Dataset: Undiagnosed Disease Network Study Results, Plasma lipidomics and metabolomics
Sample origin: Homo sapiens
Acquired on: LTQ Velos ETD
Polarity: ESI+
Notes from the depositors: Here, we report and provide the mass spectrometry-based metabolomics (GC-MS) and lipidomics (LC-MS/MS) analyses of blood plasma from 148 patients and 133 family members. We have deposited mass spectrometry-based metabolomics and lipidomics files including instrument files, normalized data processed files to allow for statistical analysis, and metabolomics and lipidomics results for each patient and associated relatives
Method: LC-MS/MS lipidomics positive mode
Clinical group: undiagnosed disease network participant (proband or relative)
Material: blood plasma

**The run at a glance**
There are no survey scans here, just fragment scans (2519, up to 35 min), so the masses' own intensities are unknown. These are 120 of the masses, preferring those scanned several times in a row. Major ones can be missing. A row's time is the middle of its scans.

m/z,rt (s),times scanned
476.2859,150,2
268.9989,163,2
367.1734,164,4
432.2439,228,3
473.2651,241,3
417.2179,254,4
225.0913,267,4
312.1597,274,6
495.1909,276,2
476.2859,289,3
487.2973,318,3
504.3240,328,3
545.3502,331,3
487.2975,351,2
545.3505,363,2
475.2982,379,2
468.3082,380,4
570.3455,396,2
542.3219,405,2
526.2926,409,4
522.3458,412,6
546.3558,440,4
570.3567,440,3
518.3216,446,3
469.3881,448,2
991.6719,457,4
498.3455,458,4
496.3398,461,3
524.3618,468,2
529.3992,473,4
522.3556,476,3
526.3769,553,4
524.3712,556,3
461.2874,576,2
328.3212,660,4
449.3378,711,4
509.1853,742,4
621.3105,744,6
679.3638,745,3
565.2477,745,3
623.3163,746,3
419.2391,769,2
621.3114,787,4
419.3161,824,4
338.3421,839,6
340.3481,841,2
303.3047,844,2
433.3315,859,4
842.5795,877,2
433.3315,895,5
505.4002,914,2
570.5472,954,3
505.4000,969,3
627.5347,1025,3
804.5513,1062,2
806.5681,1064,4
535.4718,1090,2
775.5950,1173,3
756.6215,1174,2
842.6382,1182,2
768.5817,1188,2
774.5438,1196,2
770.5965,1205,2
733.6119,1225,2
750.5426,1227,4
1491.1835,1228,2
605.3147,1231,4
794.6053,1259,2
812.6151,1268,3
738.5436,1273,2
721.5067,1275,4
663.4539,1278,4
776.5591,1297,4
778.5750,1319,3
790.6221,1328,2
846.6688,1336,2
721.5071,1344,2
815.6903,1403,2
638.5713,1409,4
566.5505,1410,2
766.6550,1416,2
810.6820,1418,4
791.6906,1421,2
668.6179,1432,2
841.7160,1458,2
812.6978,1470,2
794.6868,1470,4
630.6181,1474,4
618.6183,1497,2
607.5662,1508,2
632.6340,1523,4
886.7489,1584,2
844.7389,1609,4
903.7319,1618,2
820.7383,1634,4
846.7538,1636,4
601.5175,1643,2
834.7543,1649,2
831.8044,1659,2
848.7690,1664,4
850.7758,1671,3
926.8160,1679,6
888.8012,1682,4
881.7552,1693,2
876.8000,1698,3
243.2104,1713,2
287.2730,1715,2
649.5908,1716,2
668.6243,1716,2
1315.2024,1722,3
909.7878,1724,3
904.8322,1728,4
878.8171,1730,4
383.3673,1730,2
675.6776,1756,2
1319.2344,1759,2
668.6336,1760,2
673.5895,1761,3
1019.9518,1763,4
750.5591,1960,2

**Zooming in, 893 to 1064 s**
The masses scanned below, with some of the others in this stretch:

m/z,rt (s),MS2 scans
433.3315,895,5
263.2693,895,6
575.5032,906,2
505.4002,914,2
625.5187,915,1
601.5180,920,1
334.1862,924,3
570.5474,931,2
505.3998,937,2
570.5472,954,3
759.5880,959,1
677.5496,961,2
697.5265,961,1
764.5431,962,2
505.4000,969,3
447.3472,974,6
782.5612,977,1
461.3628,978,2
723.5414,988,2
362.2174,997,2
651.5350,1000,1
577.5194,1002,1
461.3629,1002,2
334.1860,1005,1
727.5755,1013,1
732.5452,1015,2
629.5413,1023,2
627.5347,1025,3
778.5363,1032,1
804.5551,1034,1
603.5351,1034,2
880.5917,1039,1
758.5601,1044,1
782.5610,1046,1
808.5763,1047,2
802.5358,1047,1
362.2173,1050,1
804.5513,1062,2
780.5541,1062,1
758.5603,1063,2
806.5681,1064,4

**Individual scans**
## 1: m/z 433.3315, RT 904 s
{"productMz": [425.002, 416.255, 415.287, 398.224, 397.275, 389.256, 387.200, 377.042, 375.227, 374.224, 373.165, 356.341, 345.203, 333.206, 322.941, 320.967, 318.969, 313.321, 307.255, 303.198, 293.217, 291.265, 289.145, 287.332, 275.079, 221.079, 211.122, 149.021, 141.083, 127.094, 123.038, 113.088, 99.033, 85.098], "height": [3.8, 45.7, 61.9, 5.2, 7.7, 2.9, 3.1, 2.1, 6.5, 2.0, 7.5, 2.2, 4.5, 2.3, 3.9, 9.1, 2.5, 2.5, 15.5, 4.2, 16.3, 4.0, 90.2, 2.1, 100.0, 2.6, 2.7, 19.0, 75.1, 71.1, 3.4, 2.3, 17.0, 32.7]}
Best ion formula, uncertain: C27H45O4+. A better scan would help confirm this. Much of the strong signal is not assigned to this ion.

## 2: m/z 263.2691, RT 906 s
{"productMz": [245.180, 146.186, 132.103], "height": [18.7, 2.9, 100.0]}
Best ion formula, uncertain: C14H35N2O2+. A better scan would help confirm this. Estimated probability 0.73.
Peak assignments:
  132.103 = C6H14NO2+

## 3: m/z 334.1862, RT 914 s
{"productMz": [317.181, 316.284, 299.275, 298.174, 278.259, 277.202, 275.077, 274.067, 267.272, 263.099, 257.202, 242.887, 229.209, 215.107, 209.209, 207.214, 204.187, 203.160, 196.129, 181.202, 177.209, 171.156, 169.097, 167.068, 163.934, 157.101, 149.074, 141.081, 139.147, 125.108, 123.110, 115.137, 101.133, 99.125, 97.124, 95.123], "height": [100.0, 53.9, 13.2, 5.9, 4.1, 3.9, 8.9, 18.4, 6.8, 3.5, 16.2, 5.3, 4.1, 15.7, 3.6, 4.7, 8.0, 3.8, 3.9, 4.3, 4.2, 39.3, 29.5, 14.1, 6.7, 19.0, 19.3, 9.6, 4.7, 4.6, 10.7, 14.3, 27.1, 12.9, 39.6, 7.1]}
Fragments with one fitting formula: 101.133 C7H17+. No formula scored well. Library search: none.

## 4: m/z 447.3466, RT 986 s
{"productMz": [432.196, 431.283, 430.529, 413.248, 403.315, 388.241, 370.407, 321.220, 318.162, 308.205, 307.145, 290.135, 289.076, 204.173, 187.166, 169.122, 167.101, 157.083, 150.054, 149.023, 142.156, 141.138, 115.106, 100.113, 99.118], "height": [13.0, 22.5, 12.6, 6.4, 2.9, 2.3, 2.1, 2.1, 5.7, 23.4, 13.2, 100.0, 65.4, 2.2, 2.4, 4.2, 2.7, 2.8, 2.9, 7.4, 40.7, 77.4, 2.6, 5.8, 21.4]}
Best ion formula, uncertain: C28H47O4+. Much of the strong signal is not assigned to this ion.

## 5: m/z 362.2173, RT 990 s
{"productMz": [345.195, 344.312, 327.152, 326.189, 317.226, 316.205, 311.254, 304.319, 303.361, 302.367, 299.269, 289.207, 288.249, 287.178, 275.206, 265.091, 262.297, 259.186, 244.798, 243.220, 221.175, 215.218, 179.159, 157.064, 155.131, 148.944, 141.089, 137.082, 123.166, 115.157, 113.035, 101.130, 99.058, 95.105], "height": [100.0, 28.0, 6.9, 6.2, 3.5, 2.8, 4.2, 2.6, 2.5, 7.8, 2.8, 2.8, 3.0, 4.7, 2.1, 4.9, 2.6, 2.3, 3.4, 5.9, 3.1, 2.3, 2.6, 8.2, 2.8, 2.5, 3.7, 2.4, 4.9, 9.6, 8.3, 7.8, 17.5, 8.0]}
The ion is C17H32NO7+. A better scan would help confirm this.

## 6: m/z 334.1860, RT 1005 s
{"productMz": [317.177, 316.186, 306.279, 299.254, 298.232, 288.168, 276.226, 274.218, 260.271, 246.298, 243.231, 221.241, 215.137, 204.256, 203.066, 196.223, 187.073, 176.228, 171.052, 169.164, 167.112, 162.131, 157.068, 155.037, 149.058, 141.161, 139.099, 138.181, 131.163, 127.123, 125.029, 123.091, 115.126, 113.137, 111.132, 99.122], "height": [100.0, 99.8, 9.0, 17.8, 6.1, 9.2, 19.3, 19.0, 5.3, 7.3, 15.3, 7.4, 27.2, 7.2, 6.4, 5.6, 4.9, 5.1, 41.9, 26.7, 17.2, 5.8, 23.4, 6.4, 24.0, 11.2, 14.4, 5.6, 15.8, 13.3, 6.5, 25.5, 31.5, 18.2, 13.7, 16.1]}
Fragments with one fitting formula: 127.123 C7H15N2+, 123.091 C7H11N2+. No formula scored well. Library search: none.

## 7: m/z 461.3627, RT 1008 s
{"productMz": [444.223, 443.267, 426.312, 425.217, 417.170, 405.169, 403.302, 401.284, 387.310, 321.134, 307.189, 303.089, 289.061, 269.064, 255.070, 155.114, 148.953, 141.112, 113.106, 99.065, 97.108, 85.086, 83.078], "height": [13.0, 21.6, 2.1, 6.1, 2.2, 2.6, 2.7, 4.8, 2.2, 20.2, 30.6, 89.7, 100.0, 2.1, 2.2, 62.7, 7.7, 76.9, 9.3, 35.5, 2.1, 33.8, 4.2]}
Best ion formula, uncertain: C29H49O4+. A better scan would help confirm this. Much of the strong signal is not assigned to this ion.

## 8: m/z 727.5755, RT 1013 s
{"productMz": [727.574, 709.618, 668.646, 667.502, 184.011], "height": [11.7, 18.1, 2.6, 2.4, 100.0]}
Formula candidates: C41H80N2O6P+, score 0.09. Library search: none.

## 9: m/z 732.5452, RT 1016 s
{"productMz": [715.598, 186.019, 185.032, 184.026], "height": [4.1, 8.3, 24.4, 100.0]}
Best ion formula, uncertain: C40H77NO8P+. What was isolated is the M+2 isotope of that ion.

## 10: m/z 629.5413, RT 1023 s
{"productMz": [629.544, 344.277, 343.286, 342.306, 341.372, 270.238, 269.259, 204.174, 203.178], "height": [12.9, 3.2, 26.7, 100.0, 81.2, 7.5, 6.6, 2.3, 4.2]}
Best ion formula, uncertain: C41H71O4+. What was isolated is the M+2 isotope of that ion.

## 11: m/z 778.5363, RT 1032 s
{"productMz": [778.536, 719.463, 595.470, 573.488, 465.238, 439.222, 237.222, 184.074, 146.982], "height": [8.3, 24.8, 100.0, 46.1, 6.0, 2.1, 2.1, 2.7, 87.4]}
Best ion formula, uncertain: C42H78NNaO8P+. Estimated probability 0.51. Class: Glycerophospholipids.
Peak assignments:
  146.982 = C2H5NaO4P+
  465.238 = C23H39NaO6P+
  719.463 = C39H69NaO8P+ loss of C3H9N
  778.536 = C42H78NNaO8P+ (precursor)

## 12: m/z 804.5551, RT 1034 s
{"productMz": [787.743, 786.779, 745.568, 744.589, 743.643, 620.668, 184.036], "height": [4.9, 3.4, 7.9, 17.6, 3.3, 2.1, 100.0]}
Best ion formula, uncertain: C46H79NO8P+. Estimated probability 0.82. Class: Glycerophospholipids. A better scan would help confirm this.
Peak assignments:
  184.036 = C8H8O5+•

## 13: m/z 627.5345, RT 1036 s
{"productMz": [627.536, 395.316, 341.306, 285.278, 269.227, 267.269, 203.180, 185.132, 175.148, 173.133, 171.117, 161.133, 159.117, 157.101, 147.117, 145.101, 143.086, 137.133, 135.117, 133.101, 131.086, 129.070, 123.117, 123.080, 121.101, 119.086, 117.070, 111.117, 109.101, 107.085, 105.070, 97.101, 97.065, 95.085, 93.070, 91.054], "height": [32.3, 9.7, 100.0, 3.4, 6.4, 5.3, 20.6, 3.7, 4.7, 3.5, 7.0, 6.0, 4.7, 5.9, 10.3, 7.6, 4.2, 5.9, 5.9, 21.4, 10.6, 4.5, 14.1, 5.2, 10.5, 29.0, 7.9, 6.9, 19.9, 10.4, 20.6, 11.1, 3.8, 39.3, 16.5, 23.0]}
Best ion formula, uncertain: C41H71O4+.
Peak assignments:
  91.054 = C7H7+
  93.070 = C7H9+
  95.085 = C7H11+
  97.101 = C7H13+
  105.070 = C8H9+
  107.085 = C8H11+
  109.101 = C8H13+
  111.117 = C8H15+
  117.070 = C9H9+
  119.086 = C9H11+
  121.101 = C9H13+
  123.080 = C8H11O+
  123.117 = C9H15+
  129.070 = C10H9+
  131.086 = C10H11+
  133.101 = C10H13+
  135.117 = C10H15+
  137.133 = C10H17+
  143.086 = C11H11+
  145.101 = C11H13+
  147.117 = C11H15+
  157.101 = C12H13+
  159.117 = C12H15+
  161.133 = C12H17+
  171.117 = C13H15+
  175.148 = C13H19+
  203.180 = C15H23+
  267.269 = C18H35O+
  269.227 = C20H29+
  341.306 = C21H41O3+
  395.316 = C24H43O4+
  627.536 = C41H71O4+ (precursor)

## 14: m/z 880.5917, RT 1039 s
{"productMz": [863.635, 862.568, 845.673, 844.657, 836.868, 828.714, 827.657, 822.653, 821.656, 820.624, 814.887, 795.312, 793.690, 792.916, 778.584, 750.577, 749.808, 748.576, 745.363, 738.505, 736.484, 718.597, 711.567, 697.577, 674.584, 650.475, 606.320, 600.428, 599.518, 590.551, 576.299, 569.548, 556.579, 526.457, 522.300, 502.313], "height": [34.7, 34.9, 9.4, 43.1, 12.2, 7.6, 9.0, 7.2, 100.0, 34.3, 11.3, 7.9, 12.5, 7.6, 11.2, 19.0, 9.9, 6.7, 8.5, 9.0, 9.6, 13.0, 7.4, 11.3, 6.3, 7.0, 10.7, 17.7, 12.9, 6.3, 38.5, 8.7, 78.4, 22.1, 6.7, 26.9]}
Best ion formula, uncertain: C45H87NO13P+. A better scan would help confirm this.

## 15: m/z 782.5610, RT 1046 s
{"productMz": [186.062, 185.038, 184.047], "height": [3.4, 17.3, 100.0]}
Best ion formula, uncertain: C44H79NO8P+. What was isolated is the M+2 isotope of that ion.

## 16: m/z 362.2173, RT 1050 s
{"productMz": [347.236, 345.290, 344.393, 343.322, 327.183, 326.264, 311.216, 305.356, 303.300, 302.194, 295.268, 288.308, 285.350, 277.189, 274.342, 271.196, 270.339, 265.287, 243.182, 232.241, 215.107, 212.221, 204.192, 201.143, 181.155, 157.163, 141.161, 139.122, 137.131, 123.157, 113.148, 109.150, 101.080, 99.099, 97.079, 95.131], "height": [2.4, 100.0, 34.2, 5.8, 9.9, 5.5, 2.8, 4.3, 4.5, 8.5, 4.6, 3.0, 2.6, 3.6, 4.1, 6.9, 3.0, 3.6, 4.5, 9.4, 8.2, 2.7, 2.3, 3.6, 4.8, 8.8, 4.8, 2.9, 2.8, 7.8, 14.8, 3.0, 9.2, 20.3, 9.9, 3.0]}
The ion is C17H32NO7+. A better scan would help confirm this.

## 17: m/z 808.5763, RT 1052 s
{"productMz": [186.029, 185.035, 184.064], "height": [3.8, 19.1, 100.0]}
Best ion formula, uncertain: C46H81NO8P+. What was isolated is the M+2 isotope of that ion. Estimated probability 0.60.

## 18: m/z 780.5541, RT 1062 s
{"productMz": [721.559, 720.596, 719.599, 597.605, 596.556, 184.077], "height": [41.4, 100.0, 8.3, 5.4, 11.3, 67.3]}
Best ion formula, uncertain: C44H79NO8P+. A better scan would help confirm this.

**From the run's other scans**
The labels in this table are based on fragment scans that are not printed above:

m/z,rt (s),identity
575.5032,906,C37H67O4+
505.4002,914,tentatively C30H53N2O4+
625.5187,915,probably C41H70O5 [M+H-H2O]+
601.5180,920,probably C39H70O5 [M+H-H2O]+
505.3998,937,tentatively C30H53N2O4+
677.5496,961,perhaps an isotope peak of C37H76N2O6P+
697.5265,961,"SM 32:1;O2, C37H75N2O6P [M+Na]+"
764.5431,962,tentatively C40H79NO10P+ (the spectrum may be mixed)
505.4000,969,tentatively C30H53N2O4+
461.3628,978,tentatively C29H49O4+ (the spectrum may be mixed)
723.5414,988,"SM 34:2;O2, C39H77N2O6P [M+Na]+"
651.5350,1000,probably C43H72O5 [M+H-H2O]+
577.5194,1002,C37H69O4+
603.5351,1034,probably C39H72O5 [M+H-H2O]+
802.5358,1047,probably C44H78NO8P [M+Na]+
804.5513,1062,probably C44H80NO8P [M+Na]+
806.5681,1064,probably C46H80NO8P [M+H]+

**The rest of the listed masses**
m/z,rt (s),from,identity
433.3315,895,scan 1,tentatively C27H45O4+ (the spectrum may be mixed)
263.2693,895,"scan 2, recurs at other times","tentatively C14H35N2O2+ (perhaps background, or a peak's tail)"
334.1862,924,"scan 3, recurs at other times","not assigned (perhaps background, or a peak's tail)"
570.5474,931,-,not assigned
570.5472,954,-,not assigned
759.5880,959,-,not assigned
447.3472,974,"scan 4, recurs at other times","tentatively C28H47O4+ (the spectrum may be mixed) (perhaps background, or a peak's tail)"
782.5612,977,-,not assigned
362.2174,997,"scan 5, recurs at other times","probably C17H32NO7+ (perhaps background, or a peak's tail)"
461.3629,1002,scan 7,tentatively C29H49O4+ (the spectrum may be mixed)
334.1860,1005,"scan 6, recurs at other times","not assigned (perhaps background, or a peak's tail)"
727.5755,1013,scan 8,not assigned
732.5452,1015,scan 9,perhaps an isotope peak of C40H77NO8P+
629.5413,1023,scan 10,perhaps an isotope peak of C41H71O4+
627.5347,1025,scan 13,tentatively C41H71O4+
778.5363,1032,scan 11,tentatively C42H78NNaO8P+
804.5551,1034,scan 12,tentatively C46H79NO8P+
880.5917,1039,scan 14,tentatively C45H87NO13P+
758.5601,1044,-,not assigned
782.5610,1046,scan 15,perhaps an isotope peak of C44H79NO8P+
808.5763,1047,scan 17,perhaps an isotope peak of C46H81NO8P+
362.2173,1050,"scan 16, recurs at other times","probably C17H32NO7+ (perhaps background, or a peak's tail)"
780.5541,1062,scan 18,tentatively C44H79NO8P+
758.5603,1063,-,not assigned